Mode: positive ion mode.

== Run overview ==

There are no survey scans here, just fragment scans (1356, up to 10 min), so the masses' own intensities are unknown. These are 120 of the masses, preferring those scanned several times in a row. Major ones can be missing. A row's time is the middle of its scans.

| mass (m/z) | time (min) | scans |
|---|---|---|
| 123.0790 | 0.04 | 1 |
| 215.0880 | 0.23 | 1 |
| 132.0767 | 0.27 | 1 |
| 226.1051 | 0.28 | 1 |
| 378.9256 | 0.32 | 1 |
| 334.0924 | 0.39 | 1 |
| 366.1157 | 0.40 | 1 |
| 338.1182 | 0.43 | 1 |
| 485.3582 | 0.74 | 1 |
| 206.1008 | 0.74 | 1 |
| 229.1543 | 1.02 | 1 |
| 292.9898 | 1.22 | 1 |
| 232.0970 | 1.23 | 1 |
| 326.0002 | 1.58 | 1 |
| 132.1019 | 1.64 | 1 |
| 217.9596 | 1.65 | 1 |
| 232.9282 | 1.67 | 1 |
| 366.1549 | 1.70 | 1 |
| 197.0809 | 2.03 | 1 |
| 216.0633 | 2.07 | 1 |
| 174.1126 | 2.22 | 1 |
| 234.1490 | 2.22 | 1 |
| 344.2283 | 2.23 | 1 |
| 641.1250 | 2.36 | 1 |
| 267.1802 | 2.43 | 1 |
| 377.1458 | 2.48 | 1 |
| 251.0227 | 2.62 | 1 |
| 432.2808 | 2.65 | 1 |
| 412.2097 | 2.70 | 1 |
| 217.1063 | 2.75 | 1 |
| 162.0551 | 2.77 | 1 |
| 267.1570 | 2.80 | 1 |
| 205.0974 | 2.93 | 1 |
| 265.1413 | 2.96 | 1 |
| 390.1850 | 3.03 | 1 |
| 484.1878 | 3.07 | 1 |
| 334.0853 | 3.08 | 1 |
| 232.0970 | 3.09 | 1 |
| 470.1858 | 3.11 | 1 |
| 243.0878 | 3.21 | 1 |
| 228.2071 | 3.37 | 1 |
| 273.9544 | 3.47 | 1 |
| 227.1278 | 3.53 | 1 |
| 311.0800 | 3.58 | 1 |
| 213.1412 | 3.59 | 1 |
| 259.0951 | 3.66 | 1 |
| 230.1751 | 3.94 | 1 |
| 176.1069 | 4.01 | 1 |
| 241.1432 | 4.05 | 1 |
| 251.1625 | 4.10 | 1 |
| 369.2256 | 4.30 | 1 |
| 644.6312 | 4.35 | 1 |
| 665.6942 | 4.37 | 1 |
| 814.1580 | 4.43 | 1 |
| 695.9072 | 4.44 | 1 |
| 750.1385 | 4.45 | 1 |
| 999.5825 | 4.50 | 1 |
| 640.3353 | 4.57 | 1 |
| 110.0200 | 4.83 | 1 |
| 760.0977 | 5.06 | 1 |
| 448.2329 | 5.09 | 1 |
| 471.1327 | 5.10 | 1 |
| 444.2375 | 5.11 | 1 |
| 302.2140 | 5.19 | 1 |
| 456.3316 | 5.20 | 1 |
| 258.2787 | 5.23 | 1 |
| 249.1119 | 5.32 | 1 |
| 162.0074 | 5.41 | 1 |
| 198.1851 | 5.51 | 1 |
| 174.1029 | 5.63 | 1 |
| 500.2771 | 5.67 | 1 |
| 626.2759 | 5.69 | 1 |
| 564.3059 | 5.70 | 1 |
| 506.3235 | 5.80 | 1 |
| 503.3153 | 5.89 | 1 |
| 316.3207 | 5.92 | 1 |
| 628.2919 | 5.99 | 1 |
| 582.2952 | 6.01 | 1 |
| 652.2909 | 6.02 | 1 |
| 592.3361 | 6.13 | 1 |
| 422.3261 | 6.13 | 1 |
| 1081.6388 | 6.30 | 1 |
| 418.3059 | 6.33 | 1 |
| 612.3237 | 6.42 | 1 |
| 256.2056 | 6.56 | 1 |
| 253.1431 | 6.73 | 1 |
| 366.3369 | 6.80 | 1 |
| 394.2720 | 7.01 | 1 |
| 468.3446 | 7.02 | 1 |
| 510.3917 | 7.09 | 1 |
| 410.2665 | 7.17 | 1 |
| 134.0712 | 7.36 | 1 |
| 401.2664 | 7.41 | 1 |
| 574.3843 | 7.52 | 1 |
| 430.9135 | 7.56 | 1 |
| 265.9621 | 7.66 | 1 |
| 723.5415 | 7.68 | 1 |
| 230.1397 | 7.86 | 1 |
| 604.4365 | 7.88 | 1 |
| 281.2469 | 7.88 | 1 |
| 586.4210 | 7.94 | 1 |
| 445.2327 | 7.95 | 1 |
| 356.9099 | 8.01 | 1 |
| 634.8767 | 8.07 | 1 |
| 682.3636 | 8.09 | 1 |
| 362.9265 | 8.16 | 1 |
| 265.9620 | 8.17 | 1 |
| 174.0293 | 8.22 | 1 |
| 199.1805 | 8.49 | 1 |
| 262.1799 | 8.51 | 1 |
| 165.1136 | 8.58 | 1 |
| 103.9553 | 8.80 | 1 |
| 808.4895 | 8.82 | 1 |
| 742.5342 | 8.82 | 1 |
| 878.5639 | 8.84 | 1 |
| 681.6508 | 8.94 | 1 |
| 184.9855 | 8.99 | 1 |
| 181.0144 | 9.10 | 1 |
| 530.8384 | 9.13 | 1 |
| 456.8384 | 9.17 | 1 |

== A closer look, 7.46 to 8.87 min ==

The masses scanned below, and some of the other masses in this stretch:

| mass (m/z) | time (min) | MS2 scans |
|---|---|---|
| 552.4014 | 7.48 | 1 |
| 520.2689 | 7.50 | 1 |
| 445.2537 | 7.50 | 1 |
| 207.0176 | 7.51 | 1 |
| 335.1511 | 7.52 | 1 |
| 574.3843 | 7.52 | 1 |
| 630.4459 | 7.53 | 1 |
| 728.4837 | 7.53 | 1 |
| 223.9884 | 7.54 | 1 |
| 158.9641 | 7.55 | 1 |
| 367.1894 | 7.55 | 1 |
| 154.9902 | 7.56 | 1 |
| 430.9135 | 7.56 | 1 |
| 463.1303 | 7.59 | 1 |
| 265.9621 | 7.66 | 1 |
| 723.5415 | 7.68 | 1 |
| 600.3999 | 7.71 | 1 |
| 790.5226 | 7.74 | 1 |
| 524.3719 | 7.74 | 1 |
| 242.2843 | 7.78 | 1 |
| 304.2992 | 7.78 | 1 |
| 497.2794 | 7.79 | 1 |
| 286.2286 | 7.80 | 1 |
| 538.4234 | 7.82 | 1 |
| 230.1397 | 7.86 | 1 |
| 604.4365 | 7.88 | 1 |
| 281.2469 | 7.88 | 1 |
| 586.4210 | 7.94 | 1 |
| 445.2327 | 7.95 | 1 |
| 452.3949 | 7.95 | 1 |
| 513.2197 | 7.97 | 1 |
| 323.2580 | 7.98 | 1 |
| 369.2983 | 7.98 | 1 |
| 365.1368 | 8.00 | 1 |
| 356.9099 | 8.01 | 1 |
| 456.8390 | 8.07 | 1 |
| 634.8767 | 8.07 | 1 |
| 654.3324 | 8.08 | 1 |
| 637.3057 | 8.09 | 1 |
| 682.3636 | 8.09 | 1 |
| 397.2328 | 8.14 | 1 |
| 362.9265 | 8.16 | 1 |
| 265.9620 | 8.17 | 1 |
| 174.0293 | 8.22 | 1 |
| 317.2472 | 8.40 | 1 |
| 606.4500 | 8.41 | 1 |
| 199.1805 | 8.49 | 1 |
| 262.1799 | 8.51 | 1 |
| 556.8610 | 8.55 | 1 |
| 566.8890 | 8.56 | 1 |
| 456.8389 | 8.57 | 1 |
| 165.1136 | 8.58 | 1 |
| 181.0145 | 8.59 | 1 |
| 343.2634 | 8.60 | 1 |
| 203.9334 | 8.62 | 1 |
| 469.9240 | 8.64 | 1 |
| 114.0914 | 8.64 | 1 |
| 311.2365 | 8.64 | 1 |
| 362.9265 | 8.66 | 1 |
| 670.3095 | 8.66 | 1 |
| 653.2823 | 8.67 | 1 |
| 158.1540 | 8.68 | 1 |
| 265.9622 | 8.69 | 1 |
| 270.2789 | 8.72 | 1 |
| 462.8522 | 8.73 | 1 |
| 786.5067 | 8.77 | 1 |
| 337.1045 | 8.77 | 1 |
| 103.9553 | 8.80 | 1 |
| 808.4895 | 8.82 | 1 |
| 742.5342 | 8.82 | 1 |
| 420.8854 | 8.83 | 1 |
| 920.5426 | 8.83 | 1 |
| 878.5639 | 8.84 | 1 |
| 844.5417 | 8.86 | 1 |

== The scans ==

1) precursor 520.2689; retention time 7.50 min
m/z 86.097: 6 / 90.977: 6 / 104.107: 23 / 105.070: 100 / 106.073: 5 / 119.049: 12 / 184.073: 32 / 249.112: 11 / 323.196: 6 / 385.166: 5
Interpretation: Small ions: 105.070 C8H9+, 104.107 C5H14NO+, 86.097 C5H12N+. Possible markers: 104.107 (choline). No formula scored well. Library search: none.

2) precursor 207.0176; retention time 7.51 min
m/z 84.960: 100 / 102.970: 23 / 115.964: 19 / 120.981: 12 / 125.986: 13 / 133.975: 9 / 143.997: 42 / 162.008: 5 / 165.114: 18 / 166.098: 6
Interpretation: Reads as inorganic or metal-containing ion. Estimated probability 0.80.

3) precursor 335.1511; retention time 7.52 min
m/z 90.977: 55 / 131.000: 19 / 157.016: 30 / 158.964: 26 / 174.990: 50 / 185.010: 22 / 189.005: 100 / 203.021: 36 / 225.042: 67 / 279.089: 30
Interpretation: Precursor loses C4H8 to 279.089. No formula scored well. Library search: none.

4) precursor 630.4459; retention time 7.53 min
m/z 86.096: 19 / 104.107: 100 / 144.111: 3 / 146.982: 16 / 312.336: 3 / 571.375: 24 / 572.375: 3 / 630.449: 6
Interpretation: A weak lead: LPC 24:0, C32H66NO7P, [M+Na]+. Estimated probability 0.52.
Peak assignments: m/z 86.096 C5H12N+; m/z 104.107 C5H14NO+; m/z 146.982 C2H5NaO4P+; m/z 571.375 C29H57NaO7P+ (loss of C3H9N); m/z 630.449 C32H66NNaO7P+ precursor

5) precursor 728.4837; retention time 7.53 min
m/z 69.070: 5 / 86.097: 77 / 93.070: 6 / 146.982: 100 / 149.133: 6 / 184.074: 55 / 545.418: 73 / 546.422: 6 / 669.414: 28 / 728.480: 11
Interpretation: A weak lead: PC 29:1;O, C37H72NO9P, [M+Na]+. Estimated probability 0.50.
Peak assignments: m/z 69.070 C5H9+; m/z 86.097 C5H12N+; m/z 93.070 C7H9+; m/z 146.982 C2H5NaO4P+; m/z 149.133 C11H17+; m/z 545.418 C32H58NaO5+ (loss of C5H14NO4P); m/z 728.480 C37H72NNaO9P+ precursor

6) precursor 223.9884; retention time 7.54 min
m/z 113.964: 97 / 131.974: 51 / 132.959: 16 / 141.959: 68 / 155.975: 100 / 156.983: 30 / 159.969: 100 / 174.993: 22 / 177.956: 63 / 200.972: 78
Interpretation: Reads as inorganic or metal-containing ion. Estimated probability 0.80.

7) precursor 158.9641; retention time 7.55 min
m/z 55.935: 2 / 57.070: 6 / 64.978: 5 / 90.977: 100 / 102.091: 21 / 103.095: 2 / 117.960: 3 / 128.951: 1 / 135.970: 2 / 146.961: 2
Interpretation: No formula scored well. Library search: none.

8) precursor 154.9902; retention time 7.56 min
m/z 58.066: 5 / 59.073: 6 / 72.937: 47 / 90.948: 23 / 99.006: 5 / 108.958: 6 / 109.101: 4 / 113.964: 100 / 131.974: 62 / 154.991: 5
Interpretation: Reads as inorganic or metal-containing ion. Estimated probability 0.80.

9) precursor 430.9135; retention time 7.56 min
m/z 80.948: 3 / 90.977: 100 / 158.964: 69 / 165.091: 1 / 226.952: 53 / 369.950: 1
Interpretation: Reads as salt cluster ion. Estimated probability 0.84.

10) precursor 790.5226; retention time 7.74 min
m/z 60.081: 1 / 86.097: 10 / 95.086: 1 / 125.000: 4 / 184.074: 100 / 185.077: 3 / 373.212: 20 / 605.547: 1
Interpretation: Best ion formula, uncertain: C41H77NO11P+. A better scan would help confirm this. Estimated probability 0.74.
Ranked candidates for C41H77NO11P [M+H]+: 0.06 CCCCCCCCCCCCCCC(=O)OCC(COP(=O)(O)OCC[N+](C)(C)C)OC(=O)CC=CCC1C(O)CC(O)C1C=CC(O)CCCCC; 0.05 CCCCCCCCCCCCCCC(=O)OC(COC(=O)CC=CCC1C(O)CC(O)C1C=CC(O)CCCCC)COP(=O)(O)OCC[N+](C)(C)C; 0.03 CCCCCCCCCCCCCCCC(=O)OCC(COP(=O)(O)OCC[N+](C)(C)C)OC(=O)CCCCCCCC(C=CC=O)OC1CCCCO1; 0.86 none of these
Peak assignments: m/z 86.097 C5H12N+; m/z 125.000 C2H6O4P+; m/z 184.074 C5H15NO4P+

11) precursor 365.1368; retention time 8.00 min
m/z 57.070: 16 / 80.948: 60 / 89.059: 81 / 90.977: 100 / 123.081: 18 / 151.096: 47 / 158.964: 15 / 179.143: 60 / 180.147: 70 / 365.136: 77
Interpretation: Small ions: 123.081 C8H11O+, 89.059 C4H9O2+, 57.070 C4H9+. Possible markers: 89.059 (polyethylene glycol unit). No formula scored well. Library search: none.

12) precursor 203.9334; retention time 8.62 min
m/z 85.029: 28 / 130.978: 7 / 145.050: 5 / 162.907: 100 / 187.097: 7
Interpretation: Reads as inorganic or metal-containing ion. A better scan would help confirm this. Estimated probability 0.78.

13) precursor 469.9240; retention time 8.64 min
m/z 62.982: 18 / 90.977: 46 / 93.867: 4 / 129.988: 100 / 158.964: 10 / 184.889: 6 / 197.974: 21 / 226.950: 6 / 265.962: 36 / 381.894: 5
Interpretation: Reads as inorganic or metal-containing ion. Estimated probability 0.80.

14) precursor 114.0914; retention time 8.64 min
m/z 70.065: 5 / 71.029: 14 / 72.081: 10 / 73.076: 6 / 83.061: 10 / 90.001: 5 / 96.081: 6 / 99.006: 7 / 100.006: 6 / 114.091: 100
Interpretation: Ion C6H12NO+, likely [M+H]+ of C6H11NO; structure open.

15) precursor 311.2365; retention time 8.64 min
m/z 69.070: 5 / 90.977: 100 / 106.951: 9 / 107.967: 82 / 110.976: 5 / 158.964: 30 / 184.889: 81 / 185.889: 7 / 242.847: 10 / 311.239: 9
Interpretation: Best ion formula, uncertain: C22H31O+. A better scan would help confirm this. Much of the strong signal is not assigned to this ion.

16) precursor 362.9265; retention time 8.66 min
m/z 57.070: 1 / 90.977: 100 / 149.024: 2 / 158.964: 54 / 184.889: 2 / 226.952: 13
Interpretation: Reads as salt cluster ion. Estimated probability 0.94.

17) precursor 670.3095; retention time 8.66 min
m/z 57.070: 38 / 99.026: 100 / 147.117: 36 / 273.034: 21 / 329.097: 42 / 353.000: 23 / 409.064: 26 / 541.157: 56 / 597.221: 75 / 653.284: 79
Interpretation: Precursor loses NH3 to 653.284. Small ions: 147.117 C11H15+, 57.070 C4H9+. No formula scored well. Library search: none.

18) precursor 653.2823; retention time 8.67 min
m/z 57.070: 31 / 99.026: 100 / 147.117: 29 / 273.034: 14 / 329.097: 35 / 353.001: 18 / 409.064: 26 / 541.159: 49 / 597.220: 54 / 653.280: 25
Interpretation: Precursor loses C4H8 to 597.220. Small ions: 147.117 C11H15+, 57.070 C4H9+. Ranked ion formulas (unconfirmed): C29H49O14S+ 0.18. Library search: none.

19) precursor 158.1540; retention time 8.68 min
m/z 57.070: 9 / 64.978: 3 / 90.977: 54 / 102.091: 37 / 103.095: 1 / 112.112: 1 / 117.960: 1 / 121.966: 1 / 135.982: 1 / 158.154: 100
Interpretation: Ion C9H20NO+, likely [M+H]+ of C9H19NO; structure open.

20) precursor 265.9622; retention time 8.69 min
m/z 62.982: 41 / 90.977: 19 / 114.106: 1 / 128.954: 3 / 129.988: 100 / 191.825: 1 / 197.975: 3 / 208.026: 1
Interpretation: Reads as inorganic or metal-containing ion. Estimated probability 0.80.

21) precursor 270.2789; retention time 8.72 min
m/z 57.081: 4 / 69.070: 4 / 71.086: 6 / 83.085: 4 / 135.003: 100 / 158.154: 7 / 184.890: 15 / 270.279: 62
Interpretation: Best ion formula, uncertain: C17H36NO+. Much of the strong signal is not assigned to this ion.

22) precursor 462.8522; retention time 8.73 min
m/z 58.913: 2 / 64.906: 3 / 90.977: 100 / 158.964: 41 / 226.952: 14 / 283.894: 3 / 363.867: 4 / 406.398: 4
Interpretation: Likely salt cluster ion: C4H8O10Cl2Na6K+. Estimated probability 0.87.

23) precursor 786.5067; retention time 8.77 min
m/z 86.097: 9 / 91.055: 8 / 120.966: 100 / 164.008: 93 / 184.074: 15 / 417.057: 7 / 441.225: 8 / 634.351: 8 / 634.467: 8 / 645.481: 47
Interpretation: Ion formula C43H74NNaO8P+; adduct and structure open.

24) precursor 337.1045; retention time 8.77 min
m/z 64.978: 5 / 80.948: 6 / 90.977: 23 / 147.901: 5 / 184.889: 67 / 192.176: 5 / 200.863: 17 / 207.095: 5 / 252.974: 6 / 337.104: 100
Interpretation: Ion formula C18H18NaO5+; adduct and structure open. This ion alone may not settle the call. Much of the strong signal is not assigned to this ion.

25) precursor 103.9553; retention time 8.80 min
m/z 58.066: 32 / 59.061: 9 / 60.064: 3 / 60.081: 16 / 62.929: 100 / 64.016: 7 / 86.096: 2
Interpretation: No formula scored well. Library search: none.

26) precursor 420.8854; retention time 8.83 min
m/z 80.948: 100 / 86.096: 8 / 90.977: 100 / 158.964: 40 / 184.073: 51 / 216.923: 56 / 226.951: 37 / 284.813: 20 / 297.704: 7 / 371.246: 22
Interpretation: Reads as inorganic or metal-containing ion. Estimated probability 0.80.

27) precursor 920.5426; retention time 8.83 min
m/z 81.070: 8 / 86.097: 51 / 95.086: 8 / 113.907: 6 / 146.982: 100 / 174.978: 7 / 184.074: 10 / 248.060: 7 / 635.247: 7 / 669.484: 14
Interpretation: Small ions: 95.086 C7H11+, 86.097 C5H12N+, 81.070 C6H9+. No formula scored well. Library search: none.

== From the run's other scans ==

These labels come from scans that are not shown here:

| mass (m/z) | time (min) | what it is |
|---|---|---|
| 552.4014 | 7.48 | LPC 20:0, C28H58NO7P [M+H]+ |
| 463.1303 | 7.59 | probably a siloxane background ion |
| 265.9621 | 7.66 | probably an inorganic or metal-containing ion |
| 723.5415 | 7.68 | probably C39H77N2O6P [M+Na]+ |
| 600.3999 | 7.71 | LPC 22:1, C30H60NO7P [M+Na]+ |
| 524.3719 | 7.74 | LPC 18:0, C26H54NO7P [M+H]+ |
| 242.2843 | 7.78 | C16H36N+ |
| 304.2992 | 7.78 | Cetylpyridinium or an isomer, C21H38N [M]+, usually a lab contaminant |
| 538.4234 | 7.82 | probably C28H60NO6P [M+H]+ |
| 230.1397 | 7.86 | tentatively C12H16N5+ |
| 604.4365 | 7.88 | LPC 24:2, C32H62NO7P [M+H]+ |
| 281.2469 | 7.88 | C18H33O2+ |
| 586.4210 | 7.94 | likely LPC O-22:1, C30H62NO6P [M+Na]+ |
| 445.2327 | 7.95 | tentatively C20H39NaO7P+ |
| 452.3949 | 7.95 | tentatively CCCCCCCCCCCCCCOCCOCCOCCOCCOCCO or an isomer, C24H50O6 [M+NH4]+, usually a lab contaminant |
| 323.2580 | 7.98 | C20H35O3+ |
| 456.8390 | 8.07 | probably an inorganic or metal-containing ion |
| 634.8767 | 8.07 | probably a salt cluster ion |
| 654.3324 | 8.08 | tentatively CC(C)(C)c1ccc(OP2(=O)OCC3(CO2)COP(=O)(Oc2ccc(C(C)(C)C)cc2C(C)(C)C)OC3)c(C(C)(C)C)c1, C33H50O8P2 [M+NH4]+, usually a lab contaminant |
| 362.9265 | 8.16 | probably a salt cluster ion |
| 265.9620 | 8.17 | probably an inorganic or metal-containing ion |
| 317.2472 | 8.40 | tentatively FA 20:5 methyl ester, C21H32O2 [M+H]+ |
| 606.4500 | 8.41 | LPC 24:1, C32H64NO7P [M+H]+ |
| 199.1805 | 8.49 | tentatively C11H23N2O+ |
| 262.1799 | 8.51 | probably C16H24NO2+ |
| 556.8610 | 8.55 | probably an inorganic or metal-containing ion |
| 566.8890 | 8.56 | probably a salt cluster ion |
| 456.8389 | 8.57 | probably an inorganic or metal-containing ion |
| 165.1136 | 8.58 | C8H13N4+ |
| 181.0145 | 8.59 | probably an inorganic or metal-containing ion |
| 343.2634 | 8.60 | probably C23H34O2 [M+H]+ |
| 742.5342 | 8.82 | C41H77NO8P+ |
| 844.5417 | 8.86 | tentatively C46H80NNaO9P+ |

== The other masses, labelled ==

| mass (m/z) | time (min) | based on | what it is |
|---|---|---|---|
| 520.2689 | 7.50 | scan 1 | no label |
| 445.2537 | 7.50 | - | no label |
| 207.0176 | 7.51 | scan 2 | probably an inorganic or metal-containing ion |
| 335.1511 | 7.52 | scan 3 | no label |
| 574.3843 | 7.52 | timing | probably [M+Na]+ of the molecule that gives 552.4014 (LPC 20:0) |
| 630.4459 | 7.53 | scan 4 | tentatively LPC 24:0, C32H66NO7P [M+Na]+ |
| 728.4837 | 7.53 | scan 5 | tentatively PC 29:1;O, C37H72NO9P [M+Na]+ |
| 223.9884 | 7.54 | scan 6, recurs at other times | probably an inorganic or metal-containing ion (perhaps background, or a peak's tail) |
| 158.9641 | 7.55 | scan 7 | no label |
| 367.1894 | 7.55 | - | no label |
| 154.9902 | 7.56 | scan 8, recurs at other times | probably an inorganic or metal-containing ion (perhaps background, or a peak's tail) |
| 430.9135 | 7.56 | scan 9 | probably a salt cluster ion |
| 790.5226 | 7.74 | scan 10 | tentatively C41H77NO11P+ |
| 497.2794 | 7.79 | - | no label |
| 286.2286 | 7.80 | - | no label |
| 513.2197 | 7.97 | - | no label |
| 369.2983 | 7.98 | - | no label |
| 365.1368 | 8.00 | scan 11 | no label |
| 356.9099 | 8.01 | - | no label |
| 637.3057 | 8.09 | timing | probably [M+H]+ of the molecule that gives 654.3324 (C33H50O8P2), usually a lab contaminant |
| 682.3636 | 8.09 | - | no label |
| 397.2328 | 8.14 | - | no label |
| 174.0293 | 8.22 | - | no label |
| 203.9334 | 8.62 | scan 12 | probably an inorganic or metal-containing ion |
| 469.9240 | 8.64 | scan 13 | probably an inorganic or metal-containing ion |
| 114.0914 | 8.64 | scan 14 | probably C6H11NO [M+H]+ |
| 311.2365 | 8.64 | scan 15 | tentatively C22H31O+ (the spectrum may be mixed) |
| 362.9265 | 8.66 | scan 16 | probably a salt cluster ion |
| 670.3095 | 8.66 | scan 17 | no label |
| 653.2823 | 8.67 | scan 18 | no label |
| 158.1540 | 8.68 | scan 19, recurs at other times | probably C9H19NO [M+H]+ (perhaps background, or a peak's tail) |
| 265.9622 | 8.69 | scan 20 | probably an inorganic or metal-containing ion |
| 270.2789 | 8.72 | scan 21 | tentatively C17H36NO+ (the spectrum may be mixed) |
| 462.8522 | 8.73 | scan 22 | probably a salt cluster ion |
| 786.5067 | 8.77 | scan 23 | probably C43H74NNaO8P+ |
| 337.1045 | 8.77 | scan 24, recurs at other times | probably C18H18NaO5+ (the spectrum may be mixed) (perhaps background, or a peak's tail) |
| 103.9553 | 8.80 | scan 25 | no label |
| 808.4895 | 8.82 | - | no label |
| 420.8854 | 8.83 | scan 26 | probably an inorganic or metal-containing ion |
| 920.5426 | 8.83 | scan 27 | no label |
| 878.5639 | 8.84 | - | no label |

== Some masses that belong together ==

- At 7.48 min, 2 masses probably come from one molecule, LPC 20:0 (C28H58NO7P): 552.4014 [M+H]+ and 574.3843 [M+Na]+.
- At 8.08 min, 2 masses probably come from one molecule, tentatively CC(C)(C)c1ccc(OP2(=O)OCC3(CO2)COP(=O)(Oc2ccc(C(C)(C)C)cc2C(C)(C)C)OC3)c(C(C)(C)C)c1 (C33H50O8P2), usually a lab contaminant: 654.3324 [M+NH4]+ and 637.3057 [M+H]+.